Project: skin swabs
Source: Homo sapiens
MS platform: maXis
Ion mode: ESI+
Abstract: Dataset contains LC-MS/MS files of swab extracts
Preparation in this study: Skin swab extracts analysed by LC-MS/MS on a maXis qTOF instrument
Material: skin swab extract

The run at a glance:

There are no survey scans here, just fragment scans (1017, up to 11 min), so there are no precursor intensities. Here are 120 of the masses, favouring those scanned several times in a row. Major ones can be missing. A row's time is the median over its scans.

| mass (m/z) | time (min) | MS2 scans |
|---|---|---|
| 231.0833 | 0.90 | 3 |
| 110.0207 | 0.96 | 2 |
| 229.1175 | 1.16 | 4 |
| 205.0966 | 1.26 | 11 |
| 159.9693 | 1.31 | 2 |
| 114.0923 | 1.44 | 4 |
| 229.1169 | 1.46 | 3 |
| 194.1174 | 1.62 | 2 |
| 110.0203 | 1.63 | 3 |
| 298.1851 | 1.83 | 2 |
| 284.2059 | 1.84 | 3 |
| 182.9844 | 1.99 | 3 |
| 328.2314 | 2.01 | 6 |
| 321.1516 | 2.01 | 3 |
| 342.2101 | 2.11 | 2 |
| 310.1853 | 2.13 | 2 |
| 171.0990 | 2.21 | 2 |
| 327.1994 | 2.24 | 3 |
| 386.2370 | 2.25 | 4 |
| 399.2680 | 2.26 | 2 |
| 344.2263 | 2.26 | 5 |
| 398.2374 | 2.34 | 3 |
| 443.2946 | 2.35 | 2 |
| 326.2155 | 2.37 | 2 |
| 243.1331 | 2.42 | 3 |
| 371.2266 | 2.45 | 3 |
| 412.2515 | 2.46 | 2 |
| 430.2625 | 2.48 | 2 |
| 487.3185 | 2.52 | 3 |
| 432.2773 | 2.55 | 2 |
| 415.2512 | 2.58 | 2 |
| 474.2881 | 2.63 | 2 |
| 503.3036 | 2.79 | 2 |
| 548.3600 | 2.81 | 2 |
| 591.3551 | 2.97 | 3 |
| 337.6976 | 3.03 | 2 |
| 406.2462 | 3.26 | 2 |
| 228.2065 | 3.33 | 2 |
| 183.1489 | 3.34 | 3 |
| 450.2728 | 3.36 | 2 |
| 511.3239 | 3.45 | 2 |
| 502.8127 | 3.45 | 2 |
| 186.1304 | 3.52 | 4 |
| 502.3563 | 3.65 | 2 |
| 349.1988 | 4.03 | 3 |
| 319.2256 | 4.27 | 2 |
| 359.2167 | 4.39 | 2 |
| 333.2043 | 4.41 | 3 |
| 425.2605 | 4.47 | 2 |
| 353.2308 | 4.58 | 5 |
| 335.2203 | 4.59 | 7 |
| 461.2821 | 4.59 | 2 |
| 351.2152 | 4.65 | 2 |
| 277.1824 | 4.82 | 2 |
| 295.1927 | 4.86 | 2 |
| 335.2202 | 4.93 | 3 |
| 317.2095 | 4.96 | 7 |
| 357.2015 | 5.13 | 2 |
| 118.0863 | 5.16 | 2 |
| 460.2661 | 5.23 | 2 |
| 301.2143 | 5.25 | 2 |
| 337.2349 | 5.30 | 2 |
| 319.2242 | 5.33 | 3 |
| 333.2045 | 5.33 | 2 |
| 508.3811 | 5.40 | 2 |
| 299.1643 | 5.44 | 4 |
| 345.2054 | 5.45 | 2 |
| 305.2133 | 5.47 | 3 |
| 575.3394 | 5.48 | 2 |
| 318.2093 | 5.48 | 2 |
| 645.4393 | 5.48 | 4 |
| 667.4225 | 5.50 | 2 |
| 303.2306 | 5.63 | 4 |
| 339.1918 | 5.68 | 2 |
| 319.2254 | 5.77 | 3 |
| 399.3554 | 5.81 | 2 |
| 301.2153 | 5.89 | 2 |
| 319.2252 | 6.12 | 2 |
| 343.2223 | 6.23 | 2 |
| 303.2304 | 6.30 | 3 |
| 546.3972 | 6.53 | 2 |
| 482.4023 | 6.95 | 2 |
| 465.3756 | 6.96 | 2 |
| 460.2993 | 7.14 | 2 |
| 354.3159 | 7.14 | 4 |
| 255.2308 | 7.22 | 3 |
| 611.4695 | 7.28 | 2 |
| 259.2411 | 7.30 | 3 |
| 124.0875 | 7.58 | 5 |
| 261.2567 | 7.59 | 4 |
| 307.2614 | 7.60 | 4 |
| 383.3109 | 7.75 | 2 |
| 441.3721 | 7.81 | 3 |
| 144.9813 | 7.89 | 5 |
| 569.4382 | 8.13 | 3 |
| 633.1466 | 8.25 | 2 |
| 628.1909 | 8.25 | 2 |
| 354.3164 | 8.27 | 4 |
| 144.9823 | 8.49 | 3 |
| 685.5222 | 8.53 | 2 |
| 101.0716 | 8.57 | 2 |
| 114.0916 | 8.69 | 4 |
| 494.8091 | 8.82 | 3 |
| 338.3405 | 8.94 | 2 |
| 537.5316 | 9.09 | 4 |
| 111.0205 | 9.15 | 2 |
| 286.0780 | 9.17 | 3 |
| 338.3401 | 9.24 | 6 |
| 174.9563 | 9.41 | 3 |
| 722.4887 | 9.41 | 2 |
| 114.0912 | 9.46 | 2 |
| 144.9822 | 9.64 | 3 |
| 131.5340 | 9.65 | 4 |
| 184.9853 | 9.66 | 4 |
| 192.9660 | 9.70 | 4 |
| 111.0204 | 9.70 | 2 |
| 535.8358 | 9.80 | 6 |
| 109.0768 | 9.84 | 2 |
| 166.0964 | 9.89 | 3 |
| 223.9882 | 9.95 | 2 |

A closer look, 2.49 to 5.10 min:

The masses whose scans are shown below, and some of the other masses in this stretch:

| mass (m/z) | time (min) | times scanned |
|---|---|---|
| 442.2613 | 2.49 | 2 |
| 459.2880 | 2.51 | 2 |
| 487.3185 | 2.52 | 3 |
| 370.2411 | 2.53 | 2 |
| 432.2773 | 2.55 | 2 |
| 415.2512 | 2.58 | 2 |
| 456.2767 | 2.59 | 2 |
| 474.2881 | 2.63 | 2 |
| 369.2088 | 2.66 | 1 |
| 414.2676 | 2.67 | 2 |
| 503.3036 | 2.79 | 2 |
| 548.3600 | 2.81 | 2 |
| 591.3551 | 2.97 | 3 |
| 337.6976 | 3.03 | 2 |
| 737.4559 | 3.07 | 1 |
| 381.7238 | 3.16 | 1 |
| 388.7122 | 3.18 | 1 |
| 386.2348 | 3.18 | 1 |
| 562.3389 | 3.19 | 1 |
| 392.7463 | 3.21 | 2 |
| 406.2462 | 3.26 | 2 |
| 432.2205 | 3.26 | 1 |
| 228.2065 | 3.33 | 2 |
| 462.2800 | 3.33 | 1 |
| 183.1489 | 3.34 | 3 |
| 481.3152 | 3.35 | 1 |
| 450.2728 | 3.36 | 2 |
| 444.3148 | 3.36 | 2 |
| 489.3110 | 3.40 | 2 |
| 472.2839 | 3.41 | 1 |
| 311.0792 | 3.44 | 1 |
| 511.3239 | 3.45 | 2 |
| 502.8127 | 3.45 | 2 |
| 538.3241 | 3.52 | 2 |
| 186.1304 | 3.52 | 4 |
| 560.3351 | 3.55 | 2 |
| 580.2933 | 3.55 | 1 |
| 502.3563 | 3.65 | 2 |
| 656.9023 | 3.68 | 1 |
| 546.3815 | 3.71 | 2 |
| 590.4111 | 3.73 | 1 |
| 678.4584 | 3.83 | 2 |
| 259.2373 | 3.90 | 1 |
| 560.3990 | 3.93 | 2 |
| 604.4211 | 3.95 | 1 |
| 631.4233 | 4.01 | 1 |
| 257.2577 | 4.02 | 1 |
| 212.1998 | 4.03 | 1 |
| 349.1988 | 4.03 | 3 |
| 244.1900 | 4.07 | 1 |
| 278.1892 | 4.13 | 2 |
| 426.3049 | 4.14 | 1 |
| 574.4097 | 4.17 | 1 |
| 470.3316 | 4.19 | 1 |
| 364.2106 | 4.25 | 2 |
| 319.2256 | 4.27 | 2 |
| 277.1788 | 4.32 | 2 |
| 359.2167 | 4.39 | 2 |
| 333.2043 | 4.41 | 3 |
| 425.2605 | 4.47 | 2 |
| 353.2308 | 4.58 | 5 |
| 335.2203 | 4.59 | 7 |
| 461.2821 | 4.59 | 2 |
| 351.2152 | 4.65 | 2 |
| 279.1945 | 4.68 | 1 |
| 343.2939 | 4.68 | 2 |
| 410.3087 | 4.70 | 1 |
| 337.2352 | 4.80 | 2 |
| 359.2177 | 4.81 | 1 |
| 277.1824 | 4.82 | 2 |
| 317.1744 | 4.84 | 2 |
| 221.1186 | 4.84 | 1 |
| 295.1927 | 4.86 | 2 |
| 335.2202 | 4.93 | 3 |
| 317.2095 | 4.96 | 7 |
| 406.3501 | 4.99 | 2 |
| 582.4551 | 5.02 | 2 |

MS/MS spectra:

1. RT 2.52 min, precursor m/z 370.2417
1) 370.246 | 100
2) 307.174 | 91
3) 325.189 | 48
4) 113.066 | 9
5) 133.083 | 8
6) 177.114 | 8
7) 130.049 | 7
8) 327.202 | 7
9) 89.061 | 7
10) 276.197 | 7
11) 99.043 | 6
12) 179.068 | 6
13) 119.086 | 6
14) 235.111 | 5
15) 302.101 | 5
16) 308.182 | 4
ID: Ion formula C16H36NO8+; adduct and structure open. This ion alone may not settle the call.
Peaks: 370.246 precursor | 327.202 C14H31O8+ | 325.189 C14H29O8+ | 307.174 C14H27O7+ | 130.049 C5H8NO3+ | 119.086 C9H11+ | 99.043 C5H7O2+ | 89.061 C4H9O2+

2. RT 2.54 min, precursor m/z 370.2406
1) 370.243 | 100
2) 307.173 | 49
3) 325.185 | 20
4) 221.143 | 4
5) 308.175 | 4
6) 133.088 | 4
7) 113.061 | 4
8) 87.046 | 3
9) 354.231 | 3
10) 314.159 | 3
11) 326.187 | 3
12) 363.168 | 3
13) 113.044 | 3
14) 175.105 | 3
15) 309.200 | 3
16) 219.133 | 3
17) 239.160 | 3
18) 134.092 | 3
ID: Ion formula probably C16H36NO8+. This ion alone may not settle the call.
Peaks: 370.243 precursor | 325.185 C14H29O8+ | 307.173 C14H27O7+ | 133.088 C6H13O3+ | 113.061 C6H9O2+

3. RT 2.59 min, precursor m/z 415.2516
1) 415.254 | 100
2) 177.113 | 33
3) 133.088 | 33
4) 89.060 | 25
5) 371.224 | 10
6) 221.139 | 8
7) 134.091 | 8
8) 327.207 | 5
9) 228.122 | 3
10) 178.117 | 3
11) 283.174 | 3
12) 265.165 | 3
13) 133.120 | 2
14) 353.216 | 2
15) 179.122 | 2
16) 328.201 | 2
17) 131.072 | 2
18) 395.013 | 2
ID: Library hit: Nonaethylene glycol; C18H38O10; [M+H]+; OCCOCCOCCOCCOCCOCCOCCOCCOCCO. Regioisomers cannot be ruled out by MS2. Belongs to Organooxygen compounds.
Peaks: 415.254 precursor | 371.224 C16H35O9+ | 353.216 C16H33O8+ from *CCOCCOCCOCCOCCOCCOCCOCCO | 283.174 C12H27O7+ from *OCCOCCOCCOCCOCCOCCO | 265.165 C12H25O6+ from *CCOCCOCCOCCOCCOCCO | 221.139 C10H21O5+ from *CCOCCOCCOCCOCCO | 177.113 C8H17O4+ from *CCOCCOCCOCCO | 89.060 C4H9O2+ from *CCOCCO

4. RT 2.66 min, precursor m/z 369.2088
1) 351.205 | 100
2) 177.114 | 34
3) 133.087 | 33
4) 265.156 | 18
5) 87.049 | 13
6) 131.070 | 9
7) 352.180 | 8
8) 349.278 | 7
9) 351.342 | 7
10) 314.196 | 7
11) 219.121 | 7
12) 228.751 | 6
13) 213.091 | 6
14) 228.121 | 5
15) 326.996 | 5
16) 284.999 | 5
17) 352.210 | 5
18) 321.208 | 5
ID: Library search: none. Formula candidates: C17H29N4O5+, score 0.11.

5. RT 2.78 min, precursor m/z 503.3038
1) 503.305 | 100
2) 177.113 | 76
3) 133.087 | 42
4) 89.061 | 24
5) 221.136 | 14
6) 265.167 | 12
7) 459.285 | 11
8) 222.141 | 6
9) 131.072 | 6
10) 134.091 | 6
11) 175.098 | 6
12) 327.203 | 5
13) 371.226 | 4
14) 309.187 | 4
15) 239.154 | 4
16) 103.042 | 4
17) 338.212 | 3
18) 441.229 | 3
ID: Ion formula C22H47O12+; adduct and structure open. Likely class: Organooxygen compounds.
Peaks: 503.305 precursor | 441.229 C19H37O11+ | 371.226 C16H35O9+ | 327.203 C14H31O8+ | 265.167 C12H25O6+ | 221.136 C10H21O5+ | 177.113 C8H17O4+ | 175.098 C8H15O4+ | 133.087 C6H13O3+ | 89.061 C4H9O2+

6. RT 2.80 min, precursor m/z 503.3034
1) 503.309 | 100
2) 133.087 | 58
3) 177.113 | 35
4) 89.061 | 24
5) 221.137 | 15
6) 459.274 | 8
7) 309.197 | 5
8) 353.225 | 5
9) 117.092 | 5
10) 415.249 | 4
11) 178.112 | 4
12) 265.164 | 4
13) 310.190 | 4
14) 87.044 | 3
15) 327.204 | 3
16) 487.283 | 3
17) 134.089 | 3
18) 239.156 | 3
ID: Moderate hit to undecaethylene glycol, OCCOCCOCCOCCOCCOCCOCCOCCOCCOCCOCCO; C22H46O12 as [M+H]+. The formula is firmer than the structure. Compound class: Organic oxygen compounds > Organooxygen compounds.
Peaks: 503.309 precursor | 327.204 C14H31O8+ | 265.164 C12H25O6+ | 221.137 C10H21O5+ | 177.113 C8H17O4+ | 133.087 C6H13O3+ | 117.092 C6H13O2+ | 89.061 C4H9O2+ | 87.044 C4H7O2+

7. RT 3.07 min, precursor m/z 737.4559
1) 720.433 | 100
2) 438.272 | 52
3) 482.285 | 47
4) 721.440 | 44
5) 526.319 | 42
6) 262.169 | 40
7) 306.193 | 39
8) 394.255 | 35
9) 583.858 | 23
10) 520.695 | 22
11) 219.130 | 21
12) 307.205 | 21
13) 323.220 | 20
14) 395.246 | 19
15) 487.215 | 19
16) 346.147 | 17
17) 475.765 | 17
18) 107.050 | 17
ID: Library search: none. Formula candidates: C39H65N2O11+, score 0.12. Mass differences fit NH3 to 720.433.

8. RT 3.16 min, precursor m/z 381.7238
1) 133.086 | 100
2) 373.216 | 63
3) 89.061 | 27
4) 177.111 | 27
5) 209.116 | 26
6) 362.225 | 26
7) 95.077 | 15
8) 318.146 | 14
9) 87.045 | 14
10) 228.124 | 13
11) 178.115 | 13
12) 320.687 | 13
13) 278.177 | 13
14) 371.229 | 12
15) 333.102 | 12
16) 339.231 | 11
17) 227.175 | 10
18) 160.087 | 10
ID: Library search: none. No confident formula. Low-mass fragments fit 89.061 C4H9O2+, 87.045 C4H7O2+.

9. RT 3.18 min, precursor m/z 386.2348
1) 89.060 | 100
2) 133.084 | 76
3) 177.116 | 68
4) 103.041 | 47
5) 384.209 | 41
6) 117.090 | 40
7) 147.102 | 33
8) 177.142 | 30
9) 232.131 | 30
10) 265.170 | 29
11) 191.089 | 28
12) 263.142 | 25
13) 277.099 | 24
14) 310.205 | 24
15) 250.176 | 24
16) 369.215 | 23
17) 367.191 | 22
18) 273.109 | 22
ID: Ion formula probably C16H36NO9+. The call may need more than this one scan.

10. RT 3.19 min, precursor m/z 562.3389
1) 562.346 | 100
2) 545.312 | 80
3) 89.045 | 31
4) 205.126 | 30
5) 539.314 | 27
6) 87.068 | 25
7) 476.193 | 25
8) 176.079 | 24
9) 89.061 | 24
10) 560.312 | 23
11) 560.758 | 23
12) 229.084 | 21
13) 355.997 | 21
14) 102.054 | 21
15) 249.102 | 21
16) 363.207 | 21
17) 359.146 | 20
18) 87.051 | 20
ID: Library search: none. No confident formula. Mass differences fit NH3 to 545.312. Low-mass fragments fit 102.054 C4H8NO2+, 89.061 C4H9O2+.

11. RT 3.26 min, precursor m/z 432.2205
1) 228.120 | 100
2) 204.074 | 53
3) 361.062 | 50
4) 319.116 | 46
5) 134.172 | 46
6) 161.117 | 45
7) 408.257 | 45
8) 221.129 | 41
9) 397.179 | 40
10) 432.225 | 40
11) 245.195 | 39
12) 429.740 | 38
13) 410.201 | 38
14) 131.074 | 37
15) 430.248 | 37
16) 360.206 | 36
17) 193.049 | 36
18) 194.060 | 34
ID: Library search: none. No confident formula.

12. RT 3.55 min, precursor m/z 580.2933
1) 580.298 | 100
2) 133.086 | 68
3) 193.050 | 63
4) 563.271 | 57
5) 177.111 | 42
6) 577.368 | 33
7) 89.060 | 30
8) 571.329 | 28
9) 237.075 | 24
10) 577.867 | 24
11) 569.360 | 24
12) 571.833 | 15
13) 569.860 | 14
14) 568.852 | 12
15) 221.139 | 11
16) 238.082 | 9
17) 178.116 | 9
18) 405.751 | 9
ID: Ion C26H46NO13+, likely [M+NH4]+ of C26H42O13; structure open. Likely class: Benzene and substituted derivatives.
Structure candidates for C26H42O13 [M+NH4]+, most likely first: O=C(O)c1ccccc1C(=O)OCCOCCOCCOCCOCCOCCOCCOCCOCCO (in silico) (0.09) | O=C(OCCOCCOCCOCCO)c1ccccc1C(=O)OCCOCCOCCOCCOCCO (in silico) (0.04) | not listed (0.87)
Peaks: 580.298 precursor | 563.271 C26H43O13+ | 237.075 C12H13O5+ | 221.139 C10H21O5+ | 193.050 C10H9O4+ | 177.111 C8H17O4+ | 133.086 C6H13O3+ | 89.060 C4H9O2+

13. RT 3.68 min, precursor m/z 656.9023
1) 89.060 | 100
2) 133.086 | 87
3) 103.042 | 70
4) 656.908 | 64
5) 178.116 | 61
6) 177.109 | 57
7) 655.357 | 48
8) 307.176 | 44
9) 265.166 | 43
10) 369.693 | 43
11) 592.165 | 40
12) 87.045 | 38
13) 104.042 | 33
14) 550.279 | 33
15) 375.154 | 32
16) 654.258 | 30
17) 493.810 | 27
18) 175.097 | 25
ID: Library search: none. No confident formula. Low-mass fragments fit 89.060 C4H9O2+, 87.045 C4H7O2+.

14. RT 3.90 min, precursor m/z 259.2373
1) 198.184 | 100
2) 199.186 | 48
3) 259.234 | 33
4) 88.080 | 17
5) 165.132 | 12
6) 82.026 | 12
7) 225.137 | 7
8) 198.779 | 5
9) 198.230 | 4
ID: Ion C14H31N2O2+, likely [M+H]+ of C14H30N2O2; structure open. This scan alone may not settle the call.
Structure candidates for C14H30N2O2 [M+H]+, most likely first: N-[2-(2-hydroxyethylamino)ethyl]decanamide, CCCCCCCCCC(=O)NCCNCCO (0.34) | not listed (0.66)
Peaks: 198.184 C12H24NO+

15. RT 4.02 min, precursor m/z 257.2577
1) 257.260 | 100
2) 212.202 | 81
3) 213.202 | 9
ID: Ion C15H33N2O+, likely [M+H]+ of C15H32N2O; structure open. This scan alone may not settle the call.
Structure candidates for C15H32N2O [M+H]+, most likely first: N-[3-(dimethylamino)propyl]decanamide, CCCCCCCCCC(=O)NCCCN(C)C (0.23) | N-[2-(dimethylamino)ethyl]undecanamide, CCCCCCCCCCC(=O)NCCN(C)C (0.06) | not listed (0.71)
Peaks: 257.260 precursor | 212.202 C13H26NO+

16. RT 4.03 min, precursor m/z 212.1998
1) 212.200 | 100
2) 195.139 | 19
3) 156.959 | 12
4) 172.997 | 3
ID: Ion formula probably C13H26NO+.

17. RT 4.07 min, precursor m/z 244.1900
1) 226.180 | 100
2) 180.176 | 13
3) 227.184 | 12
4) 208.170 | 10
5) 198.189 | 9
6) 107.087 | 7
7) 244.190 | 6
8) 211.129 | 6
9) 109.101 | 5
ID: Ion C13H26NO3+, likely [M+H]+ of C13H25NO3; structure open.
Peaks: 244.190 precursor | 226.180 C13H24NO2+ | 208.170 C13H22NO+ | 180.176 C12H22N+ | 109.101 C8H13+ | 107.087 C8H11+

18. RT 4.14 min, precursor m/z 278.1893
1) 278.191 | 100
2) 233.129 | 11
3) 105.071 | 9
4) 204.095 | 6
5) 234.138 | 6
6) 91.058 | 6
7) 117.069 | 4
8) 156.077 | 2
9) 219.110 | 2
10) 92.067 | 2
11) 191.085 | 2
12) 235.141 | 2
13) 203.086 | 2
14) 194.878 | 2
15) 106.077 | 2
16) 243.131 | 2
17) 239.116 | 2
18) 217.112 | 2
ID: Ion formula C20H24N+; adduct and structure open. Likely class: Dibenzocycloheptenes.
Peaks: 278.191 precursor | 233.129 C18H17+ | 191.085 C15H11+ | 117.069 C9H9+ | 105.071 C8H9+

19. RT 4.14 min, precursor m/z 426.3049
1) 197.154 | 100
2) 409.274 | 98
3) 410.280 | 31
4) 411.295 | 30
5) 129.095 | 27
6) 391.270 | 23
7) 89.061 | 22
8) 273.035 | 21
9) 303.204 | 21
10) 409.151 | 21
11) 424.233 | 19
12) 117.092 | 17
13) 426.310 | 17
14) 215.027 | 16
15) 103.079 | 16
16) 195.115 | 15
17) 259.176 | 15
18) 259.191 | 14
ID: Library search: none. No confident formula. Mass differences fit H2O + NH3 to 391.270. Low-mass fragments fit 89.061 C4H9O2+.

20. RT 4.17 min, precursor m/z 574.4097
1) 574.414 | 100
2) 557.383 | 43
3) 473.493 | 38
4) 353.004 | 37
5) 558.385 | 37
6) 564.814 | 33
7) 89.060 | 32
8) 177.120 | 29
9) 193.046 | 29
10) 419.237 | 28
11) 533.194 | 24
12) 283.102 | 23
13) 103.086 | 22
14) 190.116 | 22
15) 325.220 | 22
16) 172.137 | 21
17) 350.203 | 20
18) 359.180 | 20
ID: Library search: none. No confident formula. Mass differences fit NH3 to 557.383. Low-mass fragments fit 103.086 C4H11N2O+, 89.060 C4H9O2+.

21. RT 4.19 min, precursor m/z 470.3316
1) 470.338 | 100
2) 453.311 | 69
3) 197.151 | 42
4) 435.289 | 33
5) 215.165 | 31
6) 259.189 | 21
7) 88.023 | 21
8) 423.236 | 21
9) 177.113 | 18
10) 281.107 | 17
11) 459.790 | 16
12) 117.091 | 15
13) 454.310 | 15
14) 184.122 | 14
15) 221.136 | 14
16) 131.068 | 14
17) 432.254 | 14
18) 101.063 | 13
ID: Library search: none. No confident formula.

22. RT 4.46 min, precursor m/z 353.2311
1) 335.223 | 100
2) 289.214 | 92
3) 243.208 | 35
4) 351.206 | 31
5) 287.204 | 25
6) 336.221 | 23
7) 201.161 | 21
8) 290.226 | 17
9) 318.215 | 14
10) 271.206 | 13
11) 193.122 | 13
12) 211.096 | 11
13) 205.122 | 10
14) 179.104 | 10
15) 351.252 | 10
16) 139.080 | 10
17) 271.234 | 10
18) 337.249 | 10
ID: Ion formula C20H33O5+; adduct and structure open.
Peaks: 335.223 C20H31O4+ | 289.214 C19H29O2+ | 271.206 C19H27O+ | 243.208 C18H27+ | 211.096 C11H15O4+ | 205.122 C13H17O2+ | 201.161 C15H21+ | 193.122 C12H17O2+ | 179.104 C11H15O2+

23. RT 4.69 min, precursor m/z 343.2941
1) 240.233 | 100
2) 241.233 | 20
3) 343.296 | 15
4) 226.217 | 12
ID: Ion formula C19H39N2O3+; adduct and structure open.
Peaks: 343.296 precursor | 240.233 C15H30NO+ | 226.217 C14H28NO+

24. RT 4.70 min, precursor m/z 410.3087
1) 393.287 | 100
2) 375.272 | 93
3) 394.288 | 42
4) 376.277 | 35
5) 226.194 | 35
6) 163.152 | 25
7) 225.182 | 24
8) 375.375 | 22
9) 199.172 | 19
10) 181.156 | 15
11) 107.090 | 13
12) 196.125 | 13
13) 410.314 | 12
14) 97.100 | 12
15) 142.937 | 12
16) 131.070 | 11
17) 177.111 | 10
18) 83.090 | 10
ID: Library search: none. No confident formula. Mass differences fit H2O + NH3 to 375.272. Low-mass fragments fit 97.100 C7H13+.

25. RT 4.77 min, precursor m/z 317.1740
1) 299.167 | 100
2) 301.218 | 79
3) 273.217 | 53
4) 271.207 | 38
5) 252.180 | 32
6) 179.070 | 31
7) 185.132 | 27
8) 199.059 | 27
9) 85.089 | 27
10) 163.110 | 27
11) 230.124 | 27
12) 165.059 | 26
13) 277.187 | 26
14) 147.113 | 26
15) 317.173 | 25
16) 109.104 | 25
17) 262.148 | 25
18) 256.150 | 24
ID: Ion formula probably C19H25O4+. Possibly formed in the source. Much of the strong signal is not assigned to this ion.

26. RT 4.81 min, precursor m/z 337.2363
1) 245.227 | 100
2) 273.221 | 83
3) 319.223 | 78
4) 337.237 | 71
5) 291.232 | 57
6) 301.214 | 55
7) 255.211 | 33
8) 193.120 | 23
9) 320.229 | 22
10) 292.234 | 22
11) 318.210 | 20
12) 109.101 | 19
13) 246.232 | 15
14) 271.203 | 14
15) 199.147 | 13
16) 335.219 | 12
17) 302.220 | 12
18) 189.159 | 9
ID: Ion C20H33O4+, likely [M+H]+ of C20H32O4; structure open.
Peaks: 337.237 precursor | 319.223 C20H31O3+ | 301.214 C20H29O2+ | 291.232 C19H31O2+ | 273.221 C19H29O+ | 271.203 C19H27O+ | 255.211 C19H27+ | 245.227 C18H29+ | 193.120 C12H17O2+ | 109.101 C8H13+

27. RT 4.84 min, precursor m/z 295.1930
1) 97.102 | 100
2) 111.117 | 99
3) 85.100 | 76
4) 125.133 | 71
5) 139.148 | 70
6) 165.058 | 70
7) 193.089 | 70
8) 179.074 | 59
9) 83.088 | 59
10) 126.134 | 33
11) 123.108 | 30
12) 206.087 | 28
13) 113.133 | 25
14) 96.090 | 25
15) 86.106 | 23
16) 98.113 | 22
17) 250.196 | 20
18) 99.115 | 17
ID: Ion formula probably C14H31O4S+.
Structure candidates for C14H30O4S [M+H]+, most likely first: 6-hydroxytetradecane-4-sulfonic acid, CCCCCCCCC(O)CC(CCC)S(=O)(=O)O (0.05) | 10-hydroxytetradecane-4-sulfonic acid, CCCCC(O)CCCCCC(CCC)S(=O)(=O)O (0.05) | 3-hydroxytetradecane-7-sulfonic acid, CCCCCCCC(CCCC(O)CC)S(=O)(=O)O (0.05) | 8-hydroxytetradecane-3-sulfonic acid, CCCCCCC(O)CCCCC(CC)S(=O)(=O)O (0.03) | not listed (0.82)
Peaks: 193.089 C8H17O3S+ | 179.074 C7H15O3S+ | 165.058 C6H13O3S+ | 139.148 C10H19+ | 125.133 C9H17+ | 113.133 C8H17+ | 111.117 C8H15+ | 99.115 C7H15+ | 97.102 C7H13+ | 85.100 C6H13+

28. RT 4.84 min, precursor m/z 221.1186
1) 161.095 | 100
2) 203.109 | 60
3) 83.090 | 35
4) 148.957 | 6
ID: Ion formula probably C13H17O3+.
Structure candidates for C13H16O3 [M+H]+, most likely first: COc1cccc2c1CCC(O)(C(C)=O)C2 (0.26) | not listed (0.74)
Peaks: 161.095 C11H13O+

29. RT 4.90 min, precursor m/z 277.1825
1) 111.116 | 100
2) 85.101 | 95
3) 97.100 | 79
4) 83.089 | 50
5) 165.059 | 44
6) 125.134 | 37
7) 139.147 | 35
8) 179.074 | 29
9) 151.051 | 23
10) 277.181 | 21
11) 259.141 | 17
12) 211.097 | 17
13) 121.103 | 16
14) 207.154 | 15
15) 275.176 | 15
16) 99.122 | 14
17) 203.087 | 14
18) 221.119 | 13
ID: Ion formula probably C14H29O3S+.
Structure candidates, most likely first: sodium-tetradecyl-sulfate, CCCCC(CC)CCC(CC(C)C)OS(=O)(=O)O as [M+H-H2O]+ (0.10) | 4,4-bis(2-methylpropyl)cyclohexane-1-sulfonic acid, CC(C)CC1(CC(C)C)CCC(S(=O)(=O)O)CC1 as [M+H]+ (0.07) | 1,2-bis(2-methylpropyl)cyclohexane-1-sulfonic acid, CC(C)CC1CCCCC1(CC(C)C)S(=O)(=O)O as [M+H]+ (0.04) | not listed (0.79)
Peaks: 221.119 C10H21O3S+ | 179.074 C7H15O3S+ | 165.059 C6H13O3S+ | 139.147 C10H19+ | 125.134 C9H17+ | 111.116 C8H15+ | 97.100 C7H13+ | 85.101 C6H13+

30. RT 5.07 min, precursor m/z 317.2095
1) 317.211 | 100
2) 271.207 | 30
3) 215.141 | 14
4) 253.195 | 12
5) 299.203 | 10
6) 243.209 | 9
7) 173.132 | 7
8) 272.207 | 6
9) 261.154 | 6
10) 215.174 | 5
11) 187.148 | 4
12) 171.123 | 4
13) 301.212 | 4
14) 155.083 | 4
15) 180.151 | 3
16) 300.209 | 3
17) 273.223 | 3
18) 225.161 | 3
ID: Ion formula C20H29O3+; adduct and structure open.
Peaks: 317.211 precursor | 299.203 C20H27O2+ | 273.223 C19H29O+ | 271.207 C19H27O+ | 253.195 C19H25+ | 243.209 C18H27+ | 225.161 C17H21+ | 215.141 C15H19O+ | 187.148 C14H19+ | 173.132 C13H17+

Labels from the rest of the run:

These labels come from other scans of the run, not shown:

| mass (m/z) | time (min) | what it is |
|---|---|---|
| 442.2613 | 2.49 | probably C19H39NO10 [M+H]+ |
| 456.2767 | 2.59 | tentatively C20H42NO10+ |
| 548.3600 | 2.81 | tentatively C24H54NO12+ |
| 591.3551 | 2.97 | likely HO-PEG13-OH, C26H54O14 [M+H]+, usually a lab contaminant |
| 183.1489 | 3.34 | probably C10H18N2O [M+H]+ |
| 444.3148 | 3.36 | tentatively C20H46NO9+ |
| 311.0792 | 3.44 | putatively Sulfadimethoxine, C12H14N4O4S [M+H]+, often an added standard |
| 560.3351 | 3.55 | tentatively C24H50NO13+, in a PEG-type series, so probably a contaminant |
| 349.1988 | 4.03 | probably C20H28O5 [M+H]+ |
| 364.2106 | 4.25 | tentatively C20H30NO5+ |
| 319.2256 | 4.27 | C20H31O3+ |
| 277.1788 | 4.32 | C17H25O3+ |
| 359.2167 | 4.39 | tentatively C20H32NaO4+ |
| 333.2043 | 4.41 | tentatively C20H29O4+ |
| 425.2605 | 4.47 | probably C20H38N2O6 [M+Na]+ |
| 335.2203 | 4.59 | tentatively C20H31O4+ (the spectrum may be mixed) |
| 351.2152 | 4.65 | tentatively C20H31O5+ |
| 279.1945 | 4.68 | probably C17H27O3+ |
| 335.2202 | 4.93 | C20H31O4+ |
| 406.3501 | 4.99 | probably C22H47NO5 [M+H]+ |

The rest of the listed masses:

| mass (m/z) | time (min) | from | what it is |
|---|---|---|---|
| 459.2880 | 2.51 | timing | probably [M+NH4]+ of the molecule that gives 442.2613 (C19H39NO10) |
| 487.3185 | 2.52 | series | likely a PEG-type polymer or detergent, in a series 44.026 Da apart in neutral mass |
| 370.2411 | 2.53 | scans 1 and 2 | probably C16H36NO8+ |
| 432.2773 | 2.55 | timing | probably [M+NH4]+ of the molecule that gives 415.2512 (putatively Nonaethylene glycol), usually a lab contaminant |
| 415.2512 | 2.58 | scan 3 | putatively Nonaethylene glycol, C18H38O10 [M+H]+, usually a lab contaminant |
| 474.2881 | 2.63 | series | likely a PEG-type polymer or detergent, in a series 44.026 Da apart in neutral mass |
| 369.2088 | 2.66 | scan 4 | unknown |
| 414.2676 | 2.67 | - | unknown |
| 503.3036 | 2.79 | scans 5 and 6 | tentatively undecaethylene glycol or an isomer, C22H46O12 [M+H]+, usually a lab contaminant |
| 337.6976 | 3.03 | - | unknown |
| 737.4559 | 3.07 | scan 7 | unknown |
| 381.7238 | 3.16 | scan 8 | unknown |
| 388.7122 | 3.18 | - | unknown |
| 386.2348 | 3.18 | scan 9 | tentatively C16H36NO9+ |
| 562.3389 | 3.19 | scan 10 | unknown |
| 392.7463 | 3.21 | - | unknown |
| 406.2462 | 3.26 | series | likely a PEG-type polymer or detergent, in a series 44.026 Da apart in neutral mass |
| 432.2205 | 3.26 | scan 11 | unknown |
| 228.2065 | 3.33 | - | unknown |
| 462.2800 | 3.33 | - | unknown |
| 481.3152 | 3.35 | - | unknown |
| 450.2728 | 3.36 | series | likely a PEG-type polymer or detergent, in a series 44.026 Da apart in neutral mass |
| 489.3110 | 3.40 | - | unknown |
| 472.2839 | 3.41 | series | likely a PEG-type polymer or detergent, in a series 44.026 Da apart in neutral mass |
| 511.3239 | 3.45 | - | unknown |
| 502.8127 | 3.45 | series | likely a PEG-type polymer or detergent, in a series 44.026 Da apart in neutral mass |
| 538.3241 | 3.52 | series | likely a PEG-type polymer or detergent, in a series 44.026 Da apart in neutral mass |
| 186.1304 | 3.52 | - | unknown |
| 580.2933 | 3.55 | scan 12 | probably C26H42O13 [M+NH4]+ |
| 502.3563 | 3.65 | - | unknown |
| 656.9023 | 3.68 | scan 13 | unknown |
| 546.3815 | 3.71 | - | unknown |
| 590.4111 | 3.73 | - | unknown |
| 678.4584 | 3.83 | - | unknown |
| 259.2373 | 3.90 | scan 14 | probably C14H30N2O2 [M+H]+ |
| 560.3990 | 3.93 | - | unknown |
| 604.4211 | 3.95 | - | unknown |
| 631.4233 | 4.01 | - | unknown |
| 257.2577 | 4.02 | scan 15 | probably C15H32N2O [M+H]+ |
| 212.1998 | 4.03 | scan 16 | tentatively C13H26NO+ |
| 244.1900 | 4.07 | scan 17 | probably C13H25NO3 [M+H]+ |
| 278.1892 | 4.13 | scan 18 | C20H24N+ |
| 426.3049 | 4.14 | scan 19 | unknown |
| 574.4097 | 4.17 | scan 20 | unknown |
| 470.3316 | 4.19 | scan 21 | unknown |
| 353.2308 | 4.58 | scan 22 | C20H33O5+ |
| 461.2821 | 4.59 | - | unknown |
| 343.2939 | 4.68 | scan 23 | C19H39N2O3+ |
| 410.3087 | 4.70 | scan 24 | unknown |
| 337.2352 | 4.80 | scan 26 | probably C20H32O4 [M+H]+ |
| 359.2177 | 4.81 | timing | probably [M+Na]+ of the molecule that gives 337.2352 (C20H32O4) |
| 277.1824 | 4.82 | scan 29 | tentatively C14H29O3S+ |
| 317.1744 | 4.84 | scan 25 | tentatively C19H25O4+ (the spectrum may be mixed) |
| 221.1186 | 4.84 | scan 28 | tentatively C13H17O3+ |
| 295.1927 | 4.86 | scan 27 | tentatively C14H31O4S+ |
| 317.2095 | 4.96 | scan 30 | C20H29O3+ |
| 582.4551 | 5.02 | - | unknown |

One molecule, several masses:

- At 2.49 min, 2 masses probably come from one molecule, C19H39NO10: 442.2613 [M+H]+ and 459.2880 [M+NH4]+.
- At 2.58 min, 2 masses probably come from one molecule, putatively Nonaethylene glycol (C18H38O10), usually a lab contaminant: 415.2512 [M+H]+ and 432.2773 [M+NH4]+.
- At 4.80 min, 2 masses probably come from one molecule, C20H32O4: 337.2352 [M+H]+ and 359.2177 [M+Na]+.